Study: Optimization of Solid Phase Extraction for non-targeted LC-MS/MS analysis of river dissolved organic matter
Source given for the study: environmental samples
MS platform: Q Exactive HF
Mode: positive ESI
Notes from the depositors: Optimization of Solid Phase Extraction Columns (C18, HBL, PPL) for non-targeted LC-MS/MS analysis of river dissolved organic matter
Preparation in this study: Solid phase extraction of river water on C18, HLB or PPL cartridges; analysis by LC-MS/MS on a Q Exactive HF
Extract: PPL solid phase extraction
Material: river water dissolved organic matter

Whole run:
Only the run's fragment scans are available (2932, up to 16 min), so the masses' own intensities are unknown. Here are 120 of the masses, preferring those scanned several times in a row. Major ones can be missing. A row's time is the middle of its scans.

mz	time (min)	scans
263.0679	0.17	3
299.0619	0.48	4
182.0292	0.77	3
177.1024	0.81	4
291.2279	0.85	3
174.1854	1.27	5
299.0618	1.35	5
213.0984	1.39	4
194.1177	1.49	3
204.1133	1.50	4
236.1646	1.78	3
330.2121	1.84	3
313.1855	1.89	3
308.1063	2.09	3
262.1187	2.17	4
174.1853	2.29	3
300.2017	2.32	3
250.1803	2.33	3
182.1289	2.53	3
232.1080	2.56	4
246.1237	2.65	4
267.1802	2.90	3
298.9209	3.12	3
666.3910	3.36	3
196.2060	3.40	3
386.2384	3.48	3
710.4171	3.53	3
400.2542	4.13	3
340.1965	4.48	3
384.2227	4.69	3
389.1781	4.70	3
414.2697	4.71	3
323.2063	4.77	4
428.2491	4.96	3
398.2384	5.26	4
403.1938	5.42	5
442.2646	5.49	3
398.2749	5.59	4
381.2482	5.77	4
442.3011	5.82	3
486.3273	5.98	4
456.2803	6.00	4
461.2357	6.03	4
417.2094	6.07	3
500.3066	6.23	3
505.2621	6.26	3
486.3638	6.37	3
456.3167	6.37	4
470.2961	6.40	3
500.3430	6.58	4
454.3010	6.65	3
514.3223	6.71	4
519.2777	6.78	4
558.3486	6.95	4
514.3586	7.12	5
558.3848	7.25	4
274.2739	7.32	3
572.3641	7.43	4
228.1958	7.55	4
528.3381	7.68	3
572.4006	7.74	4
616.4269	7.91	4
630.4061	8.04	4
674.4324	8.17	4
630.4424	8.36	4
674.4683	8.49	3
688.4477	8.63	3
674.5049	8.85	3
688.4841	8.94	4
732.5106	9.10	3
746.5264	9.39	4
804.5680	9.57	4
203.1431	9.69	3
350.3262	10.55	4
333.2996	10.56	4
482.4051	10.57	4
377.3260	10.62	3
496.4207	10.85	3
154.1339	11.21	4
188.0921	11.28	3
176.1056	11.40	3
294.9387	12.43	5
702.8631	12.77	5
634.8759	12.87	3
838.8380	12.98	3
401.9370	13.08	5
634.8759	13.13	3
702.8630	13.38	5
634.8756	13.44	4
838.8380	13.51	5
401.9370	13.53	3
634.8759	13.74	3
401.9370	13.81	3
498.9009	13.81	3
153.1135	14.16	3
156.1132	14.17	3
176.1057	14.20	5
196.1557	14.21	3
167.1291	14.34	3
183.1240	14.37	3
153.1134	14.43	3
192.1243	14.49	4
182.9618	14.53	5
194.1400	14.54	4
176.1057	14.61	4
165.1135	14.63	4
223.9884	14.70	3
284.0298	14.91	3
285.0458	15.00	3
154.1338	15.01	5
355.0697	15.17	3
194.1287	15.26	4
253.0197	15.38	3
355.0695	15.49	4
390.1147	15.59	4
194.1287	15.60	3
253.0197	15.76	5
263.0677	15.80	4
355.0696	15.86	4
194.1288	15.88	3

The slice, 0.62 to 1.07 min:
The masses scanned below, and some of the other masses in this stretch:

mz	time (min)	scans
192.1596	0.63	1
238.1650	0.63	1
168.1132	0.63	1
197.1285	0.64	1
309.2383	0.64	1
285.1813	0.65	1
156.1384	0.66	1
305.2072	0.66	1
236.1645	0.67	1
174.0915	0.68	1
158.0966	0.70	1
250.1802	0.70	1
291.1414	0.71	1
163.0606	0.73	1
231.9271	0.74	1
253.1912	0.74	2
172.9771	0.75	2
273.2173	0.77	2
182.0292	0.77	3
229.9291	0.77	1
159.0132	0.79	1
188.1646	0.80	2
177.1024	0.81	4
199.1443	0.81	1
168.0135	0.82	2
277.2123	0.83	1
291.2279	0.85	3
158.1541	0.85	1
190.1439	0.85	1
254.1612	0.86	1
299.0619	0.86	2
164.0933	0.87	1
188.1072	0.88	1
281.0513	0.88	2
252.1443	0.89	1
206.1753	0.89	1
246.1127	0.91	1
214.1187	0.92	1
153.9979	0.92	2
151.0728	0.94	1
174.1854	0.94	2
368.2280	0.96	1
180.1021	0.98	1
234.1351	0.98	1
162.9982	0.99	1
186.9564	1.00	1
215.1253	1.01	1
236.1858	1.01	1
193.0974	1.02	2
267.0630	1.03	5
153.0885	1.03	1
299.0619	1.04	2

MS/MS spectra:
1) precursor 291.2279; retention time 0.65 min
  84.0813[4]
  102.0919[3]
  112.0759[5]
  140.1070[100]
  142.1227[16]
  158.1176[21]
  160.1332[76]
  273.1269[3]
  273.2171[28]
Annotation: Likely formula C14H30N2O4 ([M+H]+, ion C14H31N2O4+).
Peak assignments:
- 273.2171: C14H29N2O3+ loss of H2O
- 160.1332: C8H18NO2+
- 158.1176: C8H16NO2+
- 142.1227: C8H16NO+
- 140.1070: C8H14NO+
- 112.0759: C6H10NO+

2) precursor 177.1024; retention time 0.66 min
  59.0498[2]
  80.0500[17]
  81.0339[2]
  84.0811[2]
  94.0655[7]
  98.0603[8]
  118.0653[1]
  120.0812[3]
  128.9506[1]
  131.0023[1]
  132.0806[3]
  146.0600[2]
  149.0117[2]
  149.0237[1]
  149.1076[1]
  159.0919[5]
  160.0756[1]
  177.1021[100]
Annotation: Likely formula C10H12N2O ([M+H]+, ion C10H13N2O+). Likely class: Pyridines and derivatives.
Peak assignments:
- 177.1021: precursor
- 160.0756: C10H10NO+ loss of NH3
- 159.0919: C10H11N2+ loss of H2O
- 149.1076: C9H13N2+ loss of CO
- 146.0600: C9H8NO+ loss of CH5N
- 132.0806: C9H10N+ loss of CH3NO
- 120.0812: C8H10N+ loss of C2H3NO
- 118.0653: C8H8N+ loss of C2H5NO
- 98.0603: C5H8NO+ loss of C5H5N
- 94.0655: C6H8N+ loss of C4H5NO
- 84.0811: C5H10N+ loss of C5H3NO
- 81.0339: C5H5O+ loss of C5H8N2
- 80.0500: C5H6N+ loss of C5H7NO
- 59.0498: C3H7O+
Ranked candidates for C10H12N2O [M+H]+:
- cotinine, CN1C(=O)CCC1c1cccnc1 (26%)
- N-Formylnornicotine, O=CN1CCCC1c1cccnc1 (6%)
- not listed (68%)

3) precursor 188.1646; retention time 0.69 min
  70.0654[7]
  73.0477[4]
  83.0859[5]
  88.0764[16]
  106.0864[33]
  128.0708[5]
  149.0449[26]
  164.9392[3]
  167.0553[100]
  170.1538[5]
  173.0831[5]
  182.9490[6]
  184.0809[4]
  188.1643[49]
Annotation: Ion formula probably C10H22NO2+. This ion alone may not settle the call.

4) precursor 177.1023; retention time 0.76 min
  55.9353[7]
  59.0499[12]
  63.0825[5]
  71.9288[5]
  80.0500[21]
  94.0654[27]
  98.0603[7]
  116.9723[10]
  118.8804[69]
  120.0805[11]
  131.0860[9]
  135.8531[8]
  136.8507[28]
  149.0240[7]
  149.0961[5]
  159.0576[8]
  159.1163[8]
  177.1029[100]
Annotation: Ion formula probably C10H13N2O+.

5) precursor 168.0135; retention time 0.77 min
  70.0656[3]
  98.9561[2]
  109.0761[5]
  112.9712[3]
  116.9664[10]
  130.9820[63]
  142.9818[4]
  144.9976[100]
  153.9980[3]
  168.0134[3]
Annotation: Reads as inorganic or metal-containing ion. This scan alone may not settle the call.

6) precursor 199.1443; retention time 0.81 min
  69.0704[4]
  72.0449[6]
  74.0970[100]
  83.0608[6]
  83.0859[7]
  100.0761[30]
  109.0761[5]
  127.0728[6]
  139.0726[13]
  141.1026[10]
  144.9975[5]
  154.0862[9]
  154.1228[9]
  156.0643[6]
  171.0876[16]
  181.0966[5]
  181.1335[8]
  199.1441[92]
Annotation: Composition C10H19N2O2+; not identified further.
Peak assignments:
- 199.1441: precursor
- 181.1335: C10H17N2O+ loss of H2O
- 154.1228: C9H16NO+ loss of CH3NO
- 154.0862: C8H12NO2+ loss of C2H7N
- 141.1026: C7H13N2O+ loss of C3H6O
- 109.0761: C6H9N2+ loss of C4H10O2
- 100.0761: C5H10NO+ loss of C5H9NO
- 83.0859: C6H11+
- 83.0608: C4H7N2+
- 74.0970: C4H12N+
- 72.0449: C3H6NO+

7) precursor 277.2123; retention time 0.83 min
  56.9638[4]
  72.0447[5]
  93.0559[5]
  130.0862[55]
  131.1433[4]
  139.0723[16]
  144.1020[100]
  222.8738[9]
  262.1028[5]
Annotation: Ion formula probably C13H29N2O4+.
Peak assignments:
- 144.1020: C7H14NO2+
- 139.0723: C3H11N2O4+
- 131.1433: C8H19O+
- 130.0862: C6H12NO2+
- 72.0447: C3H6NO+

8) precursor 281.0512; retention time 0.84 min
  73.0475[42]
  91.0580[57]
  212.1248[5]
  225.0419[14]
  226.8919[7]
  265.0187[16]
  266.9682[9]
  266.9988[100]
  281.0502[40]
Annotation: Reads as siloxane background ion.

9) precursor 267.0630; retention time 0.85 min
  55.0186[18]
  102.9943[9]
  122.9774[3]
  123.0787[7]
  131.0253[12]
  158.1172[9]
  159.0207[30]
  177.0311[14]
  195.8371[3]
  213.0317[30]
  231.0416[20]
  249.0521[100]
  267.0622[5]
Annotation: [M+H]+ of C9H15O7P; best candidate, uncertain: 3-[bis(2-carboxyethyl)phosphoryl]propanoic acid, O=C(O)CCP(=O)(CCC(=O)O)CCC(=O)O. Likely class: Carboxylic acids and derivatives.
Peak assignments:
- 267.0622: precursor
- 249.0521: C9H14O6P+ loss of H2O
- 231.0416: C9H12O5P+ loss of 2 H2O
- 213.0317: C9H10O4P+ loss of 3 H2O
- 177.0311: C6H10O4P+ loss of C3H6O3
- 159.0207: C6H8O3P+
- 55.0186: C3H3O+
Ranked candidates for C9H15O7P [M+H]+:
- 3-[bis(2-carboxyethyl)phosphoryl]propanoic acid, O=C(O)CCP(=O)(CCC(=O)O)CCC(=O)O (55%)
- not listed (45%)

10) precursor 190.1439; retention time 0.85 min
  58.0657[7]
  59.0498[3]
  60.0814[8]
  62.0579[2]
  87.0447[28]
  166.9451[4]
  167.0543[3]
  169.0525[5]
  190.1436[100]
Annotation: Composition C9H20NO3+; not identified further.
Peak assignments:
- 190.1436: precursor
- 87.0447: C4H7O2+
- 60.0814: C3H10N+
- 59.0498: C3H7O+
- 58.0657: C3H8N+

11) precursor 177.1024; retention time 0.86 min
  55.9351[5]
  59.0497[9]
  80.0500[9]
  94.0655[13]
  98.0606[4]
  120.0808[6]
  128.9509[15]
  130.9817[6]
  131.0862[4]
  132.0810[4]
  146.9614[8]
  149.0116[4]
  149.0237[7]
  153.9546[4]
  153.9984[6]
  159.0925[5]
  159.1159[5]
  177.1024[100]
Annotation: Likely formula C10H12N2O ([M+H]+, ion C10H13N2O+).

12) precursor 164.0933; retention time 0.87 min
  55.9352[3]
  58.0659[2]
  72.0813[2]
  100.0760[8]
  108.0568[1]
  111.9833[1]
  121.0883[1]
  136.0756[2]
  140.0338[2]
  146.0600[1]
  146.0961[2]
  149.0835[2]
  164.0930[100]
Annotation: Precursor loses HNCO to 121.0883. By mass alone: 136.0756 C8H10NO+, 100.0760 C5H10NO+, 72.0813 C4H10N+. Possible markers: 136.0756 (tyrosine immonium).

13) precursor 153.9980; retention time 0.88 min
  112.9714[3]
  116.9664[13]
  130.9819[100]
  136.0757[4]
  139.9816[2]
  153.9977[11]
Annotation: Reads as inorganic or metal-containing ion.

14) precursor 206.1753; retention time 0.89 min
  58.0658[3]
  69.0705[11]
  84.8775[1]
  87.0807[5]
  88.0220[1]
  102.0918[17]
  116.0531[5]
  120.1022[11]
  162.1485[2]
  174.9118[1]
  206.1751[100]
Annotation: Composition C10H24NO3+; not identified further.
Peak assignments:
- 206.1751: precursor
- 162.1485: C8H20NO2+ loss of C2H4O
- 120.1022: C5H14NO2+ loss of C5H10O
- 102.0918: C5H12NO+
- 87.0807: C5H11O+
- 69.0705: C5H9+
- 58.0658: C3H8N+
Ranked candidates for C10H23NO3 [M+H]+:
- OCCCCCN(CCO)CCCO (in silico) (10%)
- not listed (90%)

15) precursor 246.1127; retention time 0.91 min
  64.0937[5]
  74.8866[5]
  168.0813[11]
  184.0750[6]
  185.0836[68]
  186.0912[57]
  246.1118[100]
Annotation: Composition C14H16NO3+; not identified further.
Peak assignments:
- 246.1118: precursor
- 186.0912: C12H12NO+ loss of C2H4O2
- 185.0836: C12H11NO+•
- 184.0750: C12H10NO+ loss of C2H6O2
- 168.0813: C12H10N+ loss of C2H6O3

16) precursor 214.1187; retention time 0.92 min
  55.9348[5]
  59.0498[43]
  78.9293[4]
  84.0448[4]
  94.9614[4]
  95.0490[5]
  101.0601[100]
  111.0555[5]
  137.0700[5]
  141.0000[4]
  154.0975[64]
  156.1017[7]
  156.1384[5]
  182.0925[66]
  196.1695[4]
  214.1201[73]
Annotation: Likely formula C9H15N3O3 ([M+H]+, ion C9H16N3O3+).
Peak assignments:
- 214.1201: precursor
- 182.0925: C8H12N3O2+ loss of CH4O
- 154.0975: C7H12N3O+ loss of C2H4O2
- 111.0555: C5H7N2O+
- 101.0601: C5H9O2+
- 95.0490: C6H7O+
- 59.0498: C3H7O+

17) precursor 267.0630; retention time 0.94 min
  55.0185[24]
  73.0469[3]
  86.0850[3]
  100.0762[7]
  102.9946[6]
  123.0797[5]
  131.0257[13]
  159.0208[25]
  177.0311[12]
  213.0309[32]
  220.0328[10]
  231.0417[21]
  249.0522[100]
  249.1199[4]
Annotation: [M+H]+ of C9H15O7P; best candidate, uncertain: 3-[bis(2-carboxyethyl)phosphoryl]propanoic acid, O=C(O)CCP(=O)(CCC(=O)O)CCC(=O)O. Likely class: Carboxylic acids and derivatives.
Peak assignments:
- 249.0522: C9H14O6P+ loss of H2O
- 231.0417: C9H12O5P+ loss of 2 H2O
- 213.0309: C9H10O4P+ loss of 3 H2O
- 177.0311: C6H10O4P+ loss of C3H6O3
- 159.0208: C6H8O3P+
- 123.0797: C8H11O+
- 55.0185: C3H3O+
Ranked candidates for C9H15O7P [M+H]+:
- 3-[bis(2-carboxyethyl)phosphoryl]propanoic acid, O=C(O)CCP(=O)(CCC(=O)O)CCC(=O)O (55%)
- not listed (45%)

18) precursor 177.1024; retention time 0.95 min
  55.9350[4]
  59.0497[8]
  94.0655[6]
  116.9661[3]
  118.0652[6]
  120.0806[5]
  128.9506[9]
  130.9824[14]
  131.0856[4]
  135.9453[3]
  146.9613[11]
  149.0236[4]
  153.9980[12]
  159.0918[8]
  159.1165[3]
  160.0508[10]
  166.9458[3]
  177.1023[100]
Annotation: Likely formula C10H12N2O ([M+H]+, ion C10H13N2O+).

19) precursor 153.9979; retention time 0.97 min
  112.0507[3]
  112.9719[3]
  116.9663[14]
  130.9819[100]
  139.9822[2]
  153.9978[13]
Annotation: Reads as inorganic or metal-containing ion.

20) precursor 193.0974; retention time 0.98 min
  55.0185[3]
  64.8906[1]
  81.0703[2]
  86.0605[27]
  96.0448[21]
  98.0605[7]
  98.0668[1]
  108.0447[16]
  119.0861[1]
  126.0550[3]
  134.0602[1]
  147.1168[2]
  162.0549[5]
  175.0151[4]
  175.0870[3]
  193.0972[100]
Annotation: Composition C10H13N2O2+; not identified further.
Peak assignments:
- 193.0972: precursor
- 175.0870: C10H11N2O+ loss of H2O
- 162.0549: C9H8NO2+ loss of CH5N
- 134.0602: C8H8NO+ loss of C2H5NO
- 126.0550: C6H8NO2+ loss of C4H5N
- 119.0861: C9H11+ loss of CH2N2O2
- 108.0447: C6H6NO+ loss of C4H7NO
- 98.0605: C5H8NO+ loss of C5H5NO
- 96.0448: C5H6NO+ loss of C5H7NO
- 86.0605: C4H8NO+
- 81.0703: C6H9+
- 55.0185: C3H3O+

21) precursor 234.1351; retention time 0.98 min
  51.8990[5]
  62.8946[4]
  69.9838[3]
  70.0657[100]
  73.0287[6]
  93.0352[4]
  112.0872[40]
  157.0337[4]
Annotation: By mass alone: 112.0872 C5H10N3+, 73.0287 C3H5O2+.

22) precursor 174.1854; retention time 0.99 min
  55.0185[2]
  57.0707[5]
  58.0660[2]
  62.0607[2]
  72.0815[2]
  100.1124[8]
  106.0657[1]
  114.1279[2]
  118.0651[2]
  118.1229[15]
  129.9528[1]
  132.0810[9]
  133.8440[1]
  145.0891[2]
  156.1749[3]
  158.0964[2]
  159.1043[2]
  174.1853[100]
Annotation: [M+H]+ of C10H23NO, probably 2-(dibutylamino)ethanol, CCCCN(CCO)CCCC. Likely class: Organonitrogen compounds.
Peak assignments:
- 174.1853: precursor
- 156.1749: C10H22N+ loss of H2O
- 118.1229: C6H16NO+ loss of C4H8
- 114.1279: C7H16N+ loss of C3H8O
- 100.1124: C6H14N+ loss of C4H10O
- 72.0815: C4H10N+
- 62.0607: C2H8NO+
- 58.0660: C3H8N+
- 57.0707: C4H9+
Ranked candidates for C10H23NO [M+H]+:
- 2-(dibutylamino)ethanol, CCCCN(CCO)CCCC (80%)
- not listed (20%)

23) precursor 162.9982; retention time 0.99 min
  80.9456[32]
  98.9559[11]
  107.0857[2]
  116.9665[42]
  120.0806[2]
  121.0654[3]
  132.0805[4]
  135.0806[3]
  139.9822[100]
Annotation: Reads as inorganic or metal-containing ion.

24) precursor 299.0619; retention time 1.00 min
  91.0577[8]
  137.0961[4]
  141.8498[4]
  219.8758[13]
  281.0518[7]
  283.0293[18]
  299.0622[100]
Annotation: Precursor loses H2O to 281.0518.

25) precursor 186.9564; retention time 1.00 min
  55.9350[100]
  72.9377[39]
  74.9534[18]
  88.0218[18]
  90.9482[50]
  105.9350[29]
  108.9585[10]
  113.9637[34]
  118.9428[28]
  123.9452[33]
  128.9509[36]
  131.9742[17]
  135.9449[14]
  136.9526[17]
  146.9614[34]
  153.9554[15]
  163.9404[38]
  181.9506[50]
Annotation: Reads as inorganic or metal-containing ion.

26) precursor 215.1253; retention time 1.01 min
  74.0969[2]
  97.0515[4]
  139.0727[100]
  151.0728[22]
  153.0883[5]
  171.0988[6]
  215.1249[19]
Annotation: [M+H]+ of C7H14N6O2; a weak lead is 2-N,4-N-bis(methoxymethyl)-1,3,5-triazine-2,4,6-triamine, COCNc1nc(N)nc(NCOC)n1 or something close to it.

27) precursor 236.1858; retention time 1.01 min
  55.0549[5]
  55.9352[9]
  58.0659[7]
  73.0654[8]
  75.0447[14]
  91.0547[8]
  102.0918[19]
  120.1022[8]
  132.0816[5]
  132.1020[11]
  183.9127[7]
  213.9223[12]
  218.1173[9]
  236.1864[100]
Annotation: Ion formula probably C11H26NO4+.
Peak assignments:
- 236.1864: precursor
- 132.1020: C6H14NO2+
- 120.1022: C5H14NO2+
- 102.0918: C5H12NO+
- 91.0547: C7H7+
- 75.0447: C3H7O2+
- 73.0654: C4H9O+
- 58.0659: C3H8N+
- 55.0549: C4H7+

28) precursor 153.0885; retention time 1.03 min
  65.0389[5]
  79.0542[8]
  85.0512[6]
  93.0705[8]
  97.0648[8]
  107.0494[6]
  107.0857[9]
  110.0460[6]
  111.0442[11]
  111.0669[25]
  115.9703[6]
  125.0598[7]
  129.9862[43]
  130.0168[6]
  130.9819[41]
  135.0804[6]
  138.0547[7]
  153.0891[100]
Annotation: Ion formula probably C5H9N6+. This spectrum alone may not be enough to confirm it.

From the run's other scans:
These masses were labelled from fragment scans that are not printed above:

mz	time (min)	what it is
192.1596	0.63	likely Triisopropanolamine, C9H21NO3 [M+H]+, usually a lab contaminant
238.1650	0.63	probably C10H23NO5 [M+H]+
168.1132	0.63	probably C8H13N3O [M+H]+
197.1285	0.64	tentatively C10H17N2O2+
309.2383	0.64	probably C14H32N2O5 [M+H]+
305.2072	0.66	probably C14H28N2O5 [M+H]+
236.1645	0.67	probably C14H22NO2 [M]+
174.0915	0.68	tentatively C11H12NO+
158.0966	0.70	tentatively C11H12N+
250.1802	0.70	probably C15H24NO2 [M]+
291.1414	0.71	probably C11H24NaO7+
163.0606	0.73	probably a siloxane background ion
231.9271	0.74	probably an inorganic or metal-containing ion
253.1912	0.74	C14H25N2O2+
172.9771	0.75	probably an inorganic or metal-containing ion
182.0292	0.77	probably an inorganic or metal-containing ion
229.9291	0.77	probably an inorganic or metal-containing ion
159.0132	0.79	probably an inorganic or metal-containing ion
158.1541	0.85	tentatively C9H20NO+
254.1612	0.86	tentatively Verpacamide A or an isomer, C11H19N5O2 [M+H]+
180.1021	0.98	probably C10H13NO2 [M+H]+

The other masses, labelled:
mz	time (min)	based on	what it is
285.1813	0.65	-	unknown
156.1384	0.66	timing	probably [M+H-2H2O]+ of the molecule that gives 192.1596 (likely Triisopropanolamine), usually a lab contaminant
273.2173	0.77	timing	probably [M+H-H2O]+ of the molecule that gives 291.2279 (C14H30N2O4)
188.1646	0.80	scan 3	tentatively C10H22NO2+
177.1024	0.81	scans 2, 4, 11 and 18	probably C10H12N2O [M+H]+
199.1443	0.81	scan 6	C10H19N2O2+
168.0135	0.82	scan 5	probably an inorganic or metal-containing ion
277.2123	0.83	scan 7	tentatively C13H29N2O4+
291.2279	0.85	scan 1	probably C14H30N2O4 [M+H]+
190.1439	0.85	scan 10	C9H20NO3+
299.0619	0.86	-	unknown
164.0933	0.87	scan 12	unknown
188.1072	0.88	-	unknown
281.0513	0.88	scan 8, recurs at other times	probably a siloxane background ion (perhaps background, or a peak's tail)
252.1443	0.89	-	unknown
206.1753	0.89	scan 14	C10H24NO3+
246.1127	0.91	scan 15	C14H16NO3+
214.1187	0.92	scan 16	probably C9H15N3O3 [M+H]+
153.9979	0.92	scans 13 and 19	probably an inorganic or metal-containing ion
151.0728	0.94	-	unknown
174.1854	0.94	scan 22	likely 2-(dibutylamino)ethanol, C10H23NO [M+H]+, usually a lab contaminant
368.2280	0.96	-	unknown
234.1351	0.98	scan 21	unknown
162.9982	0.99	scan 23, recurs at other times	probably an inorganic or metal-containing ion (perhaps background, or a peak's tail)
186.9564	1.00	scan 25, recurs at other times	probably an inorganic or metal-containing ion (perhaps background, or a peak's tail)
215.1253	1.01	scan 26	tentatively 2-N,4-N-bis(methoxymethyl)-1,3,5-triazine-2,4,6-triamine or an isomer, C7H14N6O2 [M+H]+, usually a lab contaminant
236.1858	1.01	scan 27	tentatively C11H26NO4+
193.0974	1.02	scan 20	C10H13N2O2+
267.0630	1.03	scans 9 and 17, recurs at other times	tentatively 3-[bis(2-carboxyethyl)phosphoryl]propanoic acid, C9H15O7P [M+H]+ (perhaps background, or a peak's tail)
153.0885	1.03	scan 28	tentatively C5H9N6+
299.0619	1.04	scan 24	unknown

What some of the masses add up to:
- At 0.63 min, 2 masses probably come from one molecule, likely Triisopropanolamine (C9H21NO3), usually a lab contaminant: 192.1596 [M+H]+ and 156.1384 [M+H-2H2O]+.
- At 0.85 min, 2 masses probably come from one molecule, C14H30N2O4: 291.2279 [M+H]+ and 273.2173 [M+H-H2O]+.